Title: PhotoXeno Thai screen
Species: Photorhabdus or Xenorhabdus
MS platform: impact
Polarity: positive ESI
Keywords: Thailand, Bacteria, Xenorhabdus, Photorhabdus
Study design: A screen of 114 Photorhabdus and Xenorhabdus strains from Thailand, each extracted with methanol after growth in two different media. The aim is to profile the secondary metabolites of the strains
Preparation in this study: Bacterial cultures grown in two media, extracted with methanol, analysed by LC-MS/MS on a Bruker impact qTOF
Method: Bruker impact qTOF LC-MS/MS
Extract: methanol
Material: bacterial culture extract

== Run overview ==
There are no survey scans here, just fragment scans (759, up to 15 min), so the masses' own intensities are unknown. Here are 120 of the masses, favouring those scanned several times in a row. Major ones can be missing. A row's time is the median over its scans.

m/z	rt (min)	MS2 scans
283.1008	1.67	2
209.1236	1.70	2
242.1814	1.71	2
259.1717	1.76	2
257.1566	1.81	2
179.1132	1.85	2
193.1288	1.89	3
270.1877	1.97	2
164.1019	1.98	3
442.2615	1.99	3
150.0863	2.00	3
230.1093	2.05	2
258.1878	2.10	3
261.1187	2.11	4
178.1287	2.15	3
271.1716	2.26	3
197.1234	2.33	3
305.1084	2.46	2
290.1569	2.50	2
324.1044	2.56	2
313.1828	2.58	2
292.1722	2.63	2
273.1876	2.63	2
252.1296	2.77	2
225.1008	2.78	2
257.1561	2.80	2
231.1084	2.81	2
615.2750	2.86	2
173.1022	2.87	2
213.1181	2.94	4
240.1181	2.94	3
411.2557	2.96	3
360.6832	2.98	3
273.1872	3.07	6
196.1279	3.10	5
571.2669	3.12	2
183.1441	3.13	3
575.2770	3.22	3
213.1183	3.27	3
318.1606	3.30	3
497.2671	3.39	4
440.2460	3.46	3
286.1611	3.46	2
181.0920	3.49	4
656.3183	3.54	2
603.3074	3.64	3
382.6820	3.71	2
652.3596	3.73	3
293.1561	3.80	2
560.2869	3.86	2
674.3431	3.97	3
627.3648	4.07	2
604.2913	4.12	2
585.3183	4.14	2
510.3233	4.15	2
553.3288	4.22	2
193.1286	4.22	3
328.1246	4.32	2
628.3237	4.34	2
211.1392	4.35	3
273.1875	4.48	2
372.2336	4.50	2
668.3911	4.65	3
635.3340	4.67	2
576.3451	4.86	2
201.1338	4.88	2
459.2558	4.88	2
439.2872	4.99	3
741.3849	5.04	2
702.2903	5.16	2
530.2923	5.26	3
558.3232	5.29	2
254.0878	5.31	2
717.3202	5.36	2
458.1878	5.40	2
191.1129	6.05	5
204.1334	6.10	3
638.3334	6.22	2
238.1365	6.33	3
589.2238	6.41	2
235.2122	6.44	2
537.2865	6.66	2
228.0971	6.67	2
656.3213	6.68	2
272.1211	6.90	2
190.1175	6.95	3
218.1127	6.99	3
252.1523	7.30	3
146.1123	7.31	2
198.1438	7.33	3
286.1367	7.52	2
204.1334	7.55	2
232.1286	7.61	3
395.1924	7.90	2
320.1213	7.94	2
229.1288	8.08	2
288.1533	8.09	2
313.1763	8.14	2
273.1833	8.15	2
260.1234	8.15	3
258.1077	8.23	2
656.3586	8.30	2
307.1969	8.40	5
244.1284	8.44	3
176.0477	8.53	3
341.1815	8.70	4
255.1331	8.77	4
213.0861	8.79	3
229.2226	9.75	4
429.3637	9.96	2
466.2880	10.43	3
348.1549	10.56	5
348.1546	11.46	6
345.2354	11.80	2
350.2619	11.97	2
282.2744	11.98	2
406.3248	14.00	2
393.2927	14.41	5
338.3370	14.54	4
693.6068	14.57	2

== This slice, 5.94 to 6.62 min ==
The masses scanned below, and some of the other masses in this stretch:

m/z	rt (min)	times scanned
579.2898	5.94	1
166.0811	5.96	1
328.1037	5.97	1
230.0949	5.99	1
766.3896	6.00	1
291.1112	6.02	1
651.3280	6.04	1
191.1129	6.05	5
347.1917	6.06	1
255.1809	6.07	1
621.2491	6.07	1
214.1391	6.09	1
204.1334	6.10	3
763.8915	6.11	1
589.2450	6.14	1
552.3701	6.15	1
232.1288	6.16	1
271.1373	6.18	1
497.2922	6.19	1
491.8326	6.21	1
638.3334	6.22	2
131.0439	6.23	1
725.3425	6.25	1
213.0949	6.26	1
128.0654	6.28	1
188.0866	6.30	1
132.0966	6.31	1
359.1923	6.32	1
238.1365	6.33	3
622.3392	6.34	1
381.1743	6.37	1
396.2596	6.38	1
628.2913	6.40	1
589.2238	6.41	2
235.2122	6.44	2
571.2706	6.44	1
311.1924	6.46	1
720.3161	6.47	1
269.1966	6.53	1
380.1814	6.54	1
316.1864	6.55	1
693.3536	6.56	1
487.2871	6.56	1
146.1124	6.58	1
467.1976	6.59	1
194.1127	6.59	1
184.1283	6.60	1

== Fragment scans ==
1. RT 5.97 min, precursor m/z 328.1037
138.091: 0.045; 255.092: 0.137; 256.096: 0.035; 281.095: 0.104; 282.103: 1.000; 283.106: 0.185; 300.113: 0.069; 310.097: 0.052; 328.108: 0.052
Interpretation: C20H14N3O2+; most likely C20H13N3O2 as [M+H]+. No structure assigned.
Peaks:
  255.092: C18H11N2+ loss of C2H3NO2
  282.103: C19H12N3+ loss of CH2O2
  300.113: C19H14N3O+ loss of CO
  310.097: C20H12N3O+ loss of H2O
  328.108: C20H14N3O2+ precursor
Chance of each structure for C20H13N3O2 [M+H]+:
  1-(1H-indol-3-yl)-9H-pyrido[3,4-b]indole-3-carboxylic acid, O=C(O)c1cc2c([nH]c3ccccc32)c(-c2c[nH]c3ccccc23)n1 45%
  Bisindolylmaleimide, O=C1N=C(O)C(c2c[nH]c3ccccc23)=C1c1c[nH]c2ccccc12 7%
  5,8-diphenylpyrido[3,4-d]pyridazine-7-carboxylic acid, O=C(O)c1nc(-c2ccccc2)c2cnncc2c1-c1ccccc1 5%
  O=C1NC(O)c2c1c1c3ccccc3[nH]c1c1[nH]c3ccccc3c21 3%
  none of these 40%

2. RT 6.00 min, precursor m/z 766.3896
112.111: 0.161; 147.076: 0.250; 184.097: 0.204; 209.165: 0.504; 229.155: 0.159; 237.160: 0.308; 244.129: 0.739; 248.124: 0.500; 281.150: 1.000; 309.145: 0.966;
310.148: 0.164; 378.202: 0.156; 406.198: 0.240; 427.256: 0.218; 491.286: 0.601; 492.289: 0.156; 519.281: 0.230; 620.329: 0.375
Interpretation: Neutral losses: C6H10O4 to 620.329. Low-mass fragments fit 112.111 C7H14N+. Formula: undetermined. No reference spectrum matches.

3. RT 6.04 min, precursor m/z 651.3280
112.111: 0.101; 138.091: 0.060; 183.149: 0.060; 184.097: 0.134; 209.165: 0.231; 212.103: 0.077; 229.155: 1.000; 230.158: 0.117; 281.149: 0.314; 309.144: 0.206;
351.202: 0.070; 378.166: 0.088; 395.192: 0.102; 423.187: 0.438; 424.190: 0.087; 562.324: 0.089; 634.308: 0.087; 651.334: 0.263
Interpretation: C30H47N6O10+; most likely C30H46N6O10 as [M+H]+. No structure assigned. A better scan would help confirm this.
Peaks:
  112.111: C7H14N+
  138.091: C8H12NO+
  183.149: C10H19N2O+
  184.097: C9H14NO3+
  209.165: C12H21N2O+
  229.155: C11H21N2O3+
  378.166: C18H24N3O6+
  423.187: C19H27N4O7+
  562.324: C28H44N5O7+ loss of C2H3NO3
  634.308: C30H44N5O10+ loss of NH3
  651.334: C30H47N6O10+ precursor

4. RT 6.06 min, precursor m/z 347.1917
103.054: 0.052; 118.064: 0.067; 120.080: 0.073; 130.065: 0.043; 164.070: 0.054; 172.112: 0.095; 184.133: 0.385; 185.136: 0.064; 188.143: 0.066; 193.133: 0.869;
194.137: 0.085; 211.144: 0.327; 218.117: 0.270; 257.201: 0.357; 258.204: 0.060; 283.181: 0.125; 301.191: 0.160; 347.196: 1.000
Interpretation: Candidate ion formulas, none certain: C19H27N2O4+ 0.08. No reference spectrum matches.

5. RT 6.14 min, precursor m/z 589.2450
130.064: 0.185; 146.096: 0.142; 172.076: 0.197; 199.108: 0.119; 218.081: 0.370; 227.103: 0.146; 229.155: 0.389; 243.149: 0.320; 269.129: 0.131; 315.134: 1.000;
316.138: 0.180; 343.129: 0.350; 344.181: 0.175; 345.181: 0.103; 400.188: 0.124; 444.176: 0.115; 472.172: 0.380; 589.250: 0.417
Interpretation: Candidate ion formulas, none certain: C28H37N4O10+ 0.61. The first would be C28H36N4O10 as [M+H]+. Assuming C28H37N4O10+: assigned ions: 472.172 C23H26N3O8+, 243.149 C15H19N2O+, 218.081 C12H12NO3+, 199.108 C9H15N2O3+, 172.076 C11H10NO+, 146.096 C10H12N+, 130.064 C9H8N+. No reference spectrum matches.

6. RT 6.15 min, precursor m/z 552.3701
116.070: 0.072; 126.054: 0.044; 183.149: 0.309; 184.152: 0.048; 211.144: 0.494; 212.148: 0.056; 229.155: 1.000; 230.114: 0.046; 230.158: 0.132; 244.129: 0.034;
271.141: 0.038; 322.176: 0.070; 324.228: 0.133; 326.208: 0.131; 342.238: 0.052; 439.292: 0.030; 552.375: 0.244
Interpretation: C28H50N5O6+; most likely C28H49N5O6 as [M+H]+. No structure assigned.
Peaks:
  116.070: C5H10NO2+
  126.054: C6H8NO2+
  183.149: C10H19N2O+
  211.144: C11H19N2O2+
  229.155: C11H21N2O3+
  322.176: C16H24N3O4+
  324.228: C17H30N3O3+
  326.208: C16H28N3O4+
  552.375: C28H50N5O6+ precursor
Chance of each structure for C28H49N5O6 [M+H]+:
  CC(C)CC(N)C(=O)N1CCCC1C(=O)NC(CC(C)C)C(=O)N1CCCC1C(=O)NC(CC(C)C)C(=O)O 33%
  CCC(C)C(N)C(=O)N1CCCC1C(=O)NC(C(=O)N1CCCC1C(=O)NC(C(=O)O)C(C)CC)C(C)CC (in silico) 10%
  none of these 57%

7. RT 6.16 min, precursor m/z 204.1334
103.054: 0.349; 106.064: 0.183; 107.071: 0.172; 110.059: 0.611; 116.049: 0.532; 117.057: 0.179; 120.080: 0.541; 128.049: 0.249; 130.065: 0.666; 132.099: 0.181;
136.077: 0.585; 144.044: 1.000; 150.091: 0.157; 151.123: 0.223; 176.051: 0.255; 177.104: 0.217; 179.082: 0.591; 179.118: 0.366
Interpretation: Low-mass fragments fit 151.123 C9H15N2+. Formula: undetermined. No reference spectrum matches.

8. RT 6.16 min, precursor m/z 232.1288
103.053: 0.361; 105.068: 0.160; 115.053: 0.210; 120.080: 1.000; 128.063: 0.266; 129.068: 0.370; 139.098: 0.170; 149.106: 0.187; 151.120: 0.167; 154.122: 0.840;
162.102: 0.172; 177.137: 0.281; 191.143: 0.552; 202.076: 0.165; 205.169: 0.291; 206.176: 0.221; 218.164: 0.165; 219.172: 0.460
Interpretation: Tentative composition C14H18NO2+. A better scan would help confirm this.

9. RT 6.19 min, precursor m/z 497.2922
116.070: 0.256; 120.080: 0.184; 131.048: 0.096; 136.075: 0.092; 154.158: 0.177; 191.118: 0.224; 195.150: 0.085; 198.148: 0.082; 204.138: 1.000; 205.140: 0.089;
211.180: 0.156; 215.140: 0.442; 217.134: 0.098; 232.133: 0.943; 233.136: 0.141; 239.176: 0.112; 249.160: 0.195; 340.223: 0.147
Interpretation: Low-mass fragments fit 154.158 C10H20N+, 116.070 C5H10NO2+. Formula: undetermined. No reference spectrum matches.

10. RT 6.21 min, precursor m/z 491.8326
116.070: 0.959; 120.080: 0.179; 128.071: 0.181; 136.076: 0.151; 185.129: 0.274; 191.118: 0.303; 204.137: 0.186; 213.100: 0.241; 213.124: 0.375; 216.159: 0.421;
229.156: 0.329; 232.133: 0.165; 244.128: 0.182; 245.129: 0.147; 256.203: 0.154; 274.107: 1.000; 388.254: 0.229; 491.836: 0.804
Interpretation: Low-mass fragments fit 116.070 C5H10NO2+. Formula: undetermined. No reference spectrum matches.

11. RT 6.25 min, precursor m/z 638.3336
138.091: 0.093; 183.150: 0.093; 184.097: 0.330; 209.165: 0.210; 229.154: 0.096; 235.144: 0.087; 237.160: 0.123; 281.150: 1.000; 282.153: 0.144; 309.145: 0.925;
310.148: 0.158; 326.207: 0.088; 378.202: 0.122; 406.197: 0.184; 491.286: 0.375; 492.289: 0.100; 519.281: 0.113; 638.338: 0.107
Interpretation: Formula: undetermined. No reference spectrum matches.

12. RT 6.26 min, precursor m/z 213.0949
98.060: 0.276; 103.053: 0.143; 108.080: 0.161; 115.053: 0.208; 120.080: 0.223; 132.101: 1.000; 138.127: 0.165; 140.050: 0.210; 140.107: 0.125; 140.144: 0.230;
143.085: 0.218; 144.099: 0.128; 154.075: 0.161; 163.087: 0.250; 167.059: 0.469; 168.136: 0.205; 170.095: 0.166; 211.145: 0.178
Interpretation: Formula: undetermined. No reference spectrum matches.

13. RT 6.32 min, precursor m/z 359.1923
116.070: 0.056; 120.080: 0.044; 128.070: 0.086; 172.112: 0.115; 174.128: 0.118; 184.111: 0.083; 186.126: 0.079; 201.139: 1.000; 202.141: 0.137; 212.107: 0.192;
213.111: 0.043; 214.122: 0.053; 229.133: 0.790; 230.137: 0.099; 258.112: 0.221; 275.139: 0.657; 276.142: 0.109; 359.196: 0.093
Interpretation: C20H27N2O4+; most likely C20H26N2O4 as [M+H]+. No structure assigned.
Peaks:
  116.070: C5H10NO2+
  128.070: C6H10NO2+
  172.112: C12H14N+
  174.128: C12H16N+
  184.111: C13H14N+
  186.126: C13H16N+
  201.139: C13H17N2+
  212.107: C14H14NO+
  214.122: C14H16NO+
  229.133: C14H17N2O+
  258.112: C15H16NO3+
  359.196: C20H27N2O4+ precursor

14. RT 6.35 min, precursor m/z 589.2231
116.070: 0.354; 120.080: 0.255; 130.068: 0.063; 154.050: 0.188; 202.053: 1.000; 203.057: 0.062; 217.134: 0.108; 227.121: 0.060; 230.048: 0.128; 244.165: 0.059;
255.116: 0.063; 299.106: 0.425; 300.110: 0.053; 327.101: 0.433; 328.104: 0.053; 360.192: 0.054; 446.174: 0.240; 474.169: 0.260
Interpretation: Low-mass fragments fit 116.070 C5H10NO2+. Candidate ion formulas, none certain: C28H37N4O8S+ 0.12. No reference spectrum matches.

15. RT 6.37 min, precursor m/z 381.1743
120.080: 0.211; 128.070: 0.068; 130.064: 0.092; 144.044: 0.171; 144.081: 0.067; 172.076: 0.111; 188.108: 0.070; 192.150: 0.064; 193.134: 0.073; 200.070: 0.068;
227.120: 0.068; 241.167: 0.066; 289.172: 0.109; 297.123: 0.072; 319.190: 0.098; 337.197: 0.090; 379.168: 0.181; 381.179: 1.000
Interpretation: Comes out with scan 13, and together they fit one molecule, C20H26N2O4, as [M+H]+ there and [M+Na]+ here. Without that clue: Tentative composition C22H25N2O4+. A better scan would help confirm this.
Peaks:
  128.070: C6H10NO2+
  130.064: C9H8N+
  144.044: C9H6NO+
  144.081: C10H10N+
  172.076: C11H10NO+
  188.108: C12H14NO+
  193.134: C11H17N2O+
  200.070: C12H10NO2+
  241.167: C16H21N2+
  381.179: C22H25N2O4+ precursor

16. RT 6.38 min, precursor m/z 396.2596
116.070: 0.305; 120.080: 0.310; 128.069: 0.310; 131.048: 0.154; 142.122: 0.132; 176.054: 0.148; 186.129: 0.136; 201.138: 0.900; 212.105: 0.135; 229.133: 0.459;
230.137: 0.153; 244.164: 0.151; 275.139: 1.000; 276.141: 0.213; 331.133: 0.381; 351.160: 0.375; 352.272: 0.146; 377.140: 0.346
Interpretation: Neutral losses: CO2 to 352.272. Low-mass fragments fit 116.070 C5H10NO2+. Formula: undetermined. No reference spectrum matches.

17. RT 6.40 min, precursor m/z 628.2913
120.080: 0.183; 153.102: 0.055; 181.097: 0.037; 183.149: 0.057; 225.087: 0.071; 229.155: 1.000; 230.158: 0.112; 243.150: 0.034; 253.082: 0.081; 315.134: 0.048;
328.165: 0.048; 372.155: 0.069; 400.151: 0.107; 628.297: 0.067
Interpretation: Tentative composition C29H43N5NaO9+. This ion alone may not settle the call.
Peaks:
  153.102: C8H13N2O+
  183.149: C10H19N2O+
  628.297: C29H43N5NaO9+ precursor

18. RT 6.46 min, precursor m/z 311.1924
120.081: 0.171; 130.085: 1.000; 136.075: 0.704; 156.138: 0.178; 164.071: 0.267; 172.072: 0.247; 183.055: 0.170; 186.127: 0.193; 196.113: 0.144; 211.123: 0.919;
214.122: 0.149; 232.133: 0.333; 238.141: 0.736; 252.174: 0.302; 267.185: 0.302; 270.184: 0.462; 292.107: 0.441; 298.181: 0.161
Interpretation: Candidate ion formulas, none certain: C16H27N2O4+ 0.55. The first would be C16H26N2O4 as [M+H]+. Assuming C16H27N2O4+: fragments: 238.141 C13H20NO3+, 232.133 C14H18NO2+, 214.122 C14H16NO+, 211.123 C14H15N2+, 196.113 C14H14N+, 186.127 C13H16N+, 164.071 C9H10NO2+, 156.138 C9H18NO+, 136.075 C8H10NO+, 130.085 C6H12NO2+. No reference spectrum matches.

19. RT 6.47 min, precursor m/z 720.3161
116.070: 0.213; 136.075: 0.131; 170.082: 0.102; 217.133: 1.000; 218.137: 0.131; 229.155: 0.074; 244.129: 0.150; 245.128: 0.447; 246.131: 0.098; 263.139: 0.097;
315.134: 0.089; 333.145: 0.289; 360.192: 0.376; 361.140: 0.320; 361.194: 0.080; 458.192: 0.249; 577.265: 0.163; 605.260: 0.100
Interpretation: Low-mass fragments fit 116.070 C5H10NO2+. Candidate ion formulas, none certain: C29H55NO17P+ 0.12. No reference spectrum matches.

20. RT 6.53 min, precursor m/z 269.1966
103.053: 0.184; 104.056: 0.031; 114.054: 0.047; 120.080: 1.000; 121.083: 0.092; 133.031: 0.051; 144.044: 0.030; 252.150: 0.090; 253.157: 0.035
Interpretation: Candidate ion formulas, none certain: C18H25N2+ 0.14. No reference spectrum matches.

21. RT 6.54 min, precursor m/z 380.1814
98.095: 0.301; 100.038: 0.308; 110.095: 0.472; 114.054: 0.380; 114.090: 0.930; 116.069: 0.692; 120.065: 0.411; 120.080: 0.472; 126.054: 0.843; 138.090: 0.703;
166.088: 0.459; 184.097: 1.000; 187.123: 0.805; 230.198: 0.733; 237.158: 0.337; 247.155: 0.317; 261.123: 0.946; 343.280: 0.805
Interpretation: Low-mass fragments fit 116.069 C5H10NO2+, 98.095 C6H12N+. Candidate ion formulas, none certain: C15H30N3O6S+ 0.08. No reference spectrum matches.

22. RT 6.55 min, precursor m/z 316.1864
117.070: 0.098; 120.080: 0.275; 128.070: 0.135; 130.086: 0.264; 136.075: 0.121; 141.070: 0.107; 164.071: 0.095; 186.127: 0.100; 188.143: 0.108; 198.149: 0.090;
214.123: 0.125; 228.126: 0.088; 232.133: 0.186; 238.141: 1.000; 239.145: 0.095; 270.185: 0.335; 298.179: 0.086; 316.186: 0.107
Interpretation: Neutral losses: C6H6 to 238.141. Candidate ion formulas, none certain: C19H26NO3+ 0.83. The first would be C19H25NO3 as [M+H]+. Assuming C19H26NO3+: fragments: 298.179 C19H24NO2+, 270.185 C18H24NO+, 238.141 C13H20NO3+, 232.133 C14H18NO2+, 214.123 C14H16NO+, 198.149 C11H20NO2+, 188.143 C13H18N+, 186.127 C13H16N+, 164.071 C9H10NO2+, 141.070 C11H9+, 136.075 C8H10NO+, 130.086 C6H12NO2+, 128.070 C6H10NO2+, 117.070 C9H9+. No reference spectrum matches.

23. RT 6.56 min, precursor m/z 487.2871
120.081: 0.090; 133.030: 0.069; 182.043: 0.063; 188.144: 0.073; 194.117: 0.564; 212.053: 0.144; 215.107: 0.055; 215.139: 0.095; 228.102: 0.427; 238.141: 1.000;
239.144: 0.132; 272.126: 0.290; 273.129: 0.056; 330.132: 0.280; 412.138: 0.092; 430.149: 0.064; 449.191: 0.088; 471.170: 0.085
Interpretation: Tentative composition C26H39N4O5+. A better scan would help confirm this.
Peaks:
  182.043: C8H8NO4+
  188.144: C13H18N+
  194.117: C11H16NO2+
  215.107: C14H15O2+
  228.102: C14H14NO2+
  330.132: C18H20NO5+

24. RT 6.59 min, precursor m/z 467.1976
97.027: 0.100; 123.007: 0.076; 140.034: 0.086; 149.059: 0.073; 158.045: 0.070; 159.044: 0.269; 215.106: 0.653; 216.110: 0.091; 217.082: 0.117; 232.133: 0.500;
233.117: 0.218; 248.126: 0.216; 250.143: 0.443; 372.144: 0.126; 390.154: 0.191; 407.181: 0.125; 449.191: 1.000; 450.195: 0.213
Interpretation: C22H31N2O9+; most likely C22H30N2O9 as [M+H]+. No structure assigned.
Peaks:
  97.027: C5H5O2+
  140.034: C6H6NO3+
  149.059: C9H9O2+
  158.045: C6H8NO4+
  159.044: C10H7O2+
  215.106: C14H15O2+
  217.082: C8H13N2O5+
  232.133: C14H18NO2+
  233.117: C14H17O3+
  248.126: C14H18NO3+
  250.143: C14H20NO3+
  372.144: C20H22NO6+
  390.154: C20H24NO7+ loss of C2H7NO2
  407.181: C20H27N2O7+ loss of C2H4O2
  449.191: C22H29N2O8+ loss of H2O

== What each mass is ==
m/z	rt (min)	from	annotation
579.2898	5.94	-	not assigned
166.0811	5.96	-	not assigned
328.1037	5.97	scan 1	probably C20H13N3O2 [M+H]+
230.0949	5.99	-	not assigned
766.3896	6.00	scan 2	not assigned
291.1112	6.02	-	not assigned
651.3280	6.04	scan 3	probably C30H46N6O10 [M+H]+
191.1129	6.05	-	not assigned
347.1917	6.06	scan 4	not assigned
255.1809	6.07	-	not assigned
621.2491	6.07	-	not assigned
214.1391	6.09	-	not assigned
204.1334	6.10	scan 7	not assigned
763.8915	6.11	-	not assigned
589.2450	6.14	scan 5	not assigned
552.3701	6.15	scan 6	probably C28H49N5O6 [M+H]+
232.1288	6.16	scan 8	tentatively C14H18NO2+
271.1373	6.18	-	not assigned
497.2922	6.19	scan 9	not assigned
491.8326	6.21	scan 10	not assigned
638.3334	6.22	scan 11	not assigned
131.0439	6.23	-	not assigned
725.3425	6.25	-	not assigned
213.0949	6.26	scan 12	not assigned
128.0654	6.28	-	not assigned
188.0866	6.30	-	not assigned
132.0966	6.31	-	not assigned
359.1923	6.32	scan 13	probably C20H26N2O4 [M+H]+
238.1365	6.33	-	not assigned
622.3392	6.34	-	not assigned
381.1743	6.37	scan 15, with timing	tentatively C22H25N2O4+, though it may just be [M+Na]+ of the molecule that gives 359.1923 (C20H26N2O4)
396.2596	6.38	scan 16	not assigned
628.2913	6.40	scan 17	tentatively C29H43N5NaO9+
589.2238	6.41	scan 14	not assigned
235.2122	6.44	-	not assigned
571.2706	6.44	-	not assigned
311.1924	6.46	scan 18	not assigned
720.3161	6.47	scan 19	not assigned
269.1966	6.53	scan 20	not assigned
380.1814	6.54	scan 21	not assigned
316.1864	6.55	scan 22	not assigned
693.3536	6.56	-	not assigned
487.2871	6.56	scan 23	tentatively C26H39N4O5+
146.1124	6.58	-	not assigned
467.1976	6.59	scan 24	probably C22H30N2O9 [M+H]+
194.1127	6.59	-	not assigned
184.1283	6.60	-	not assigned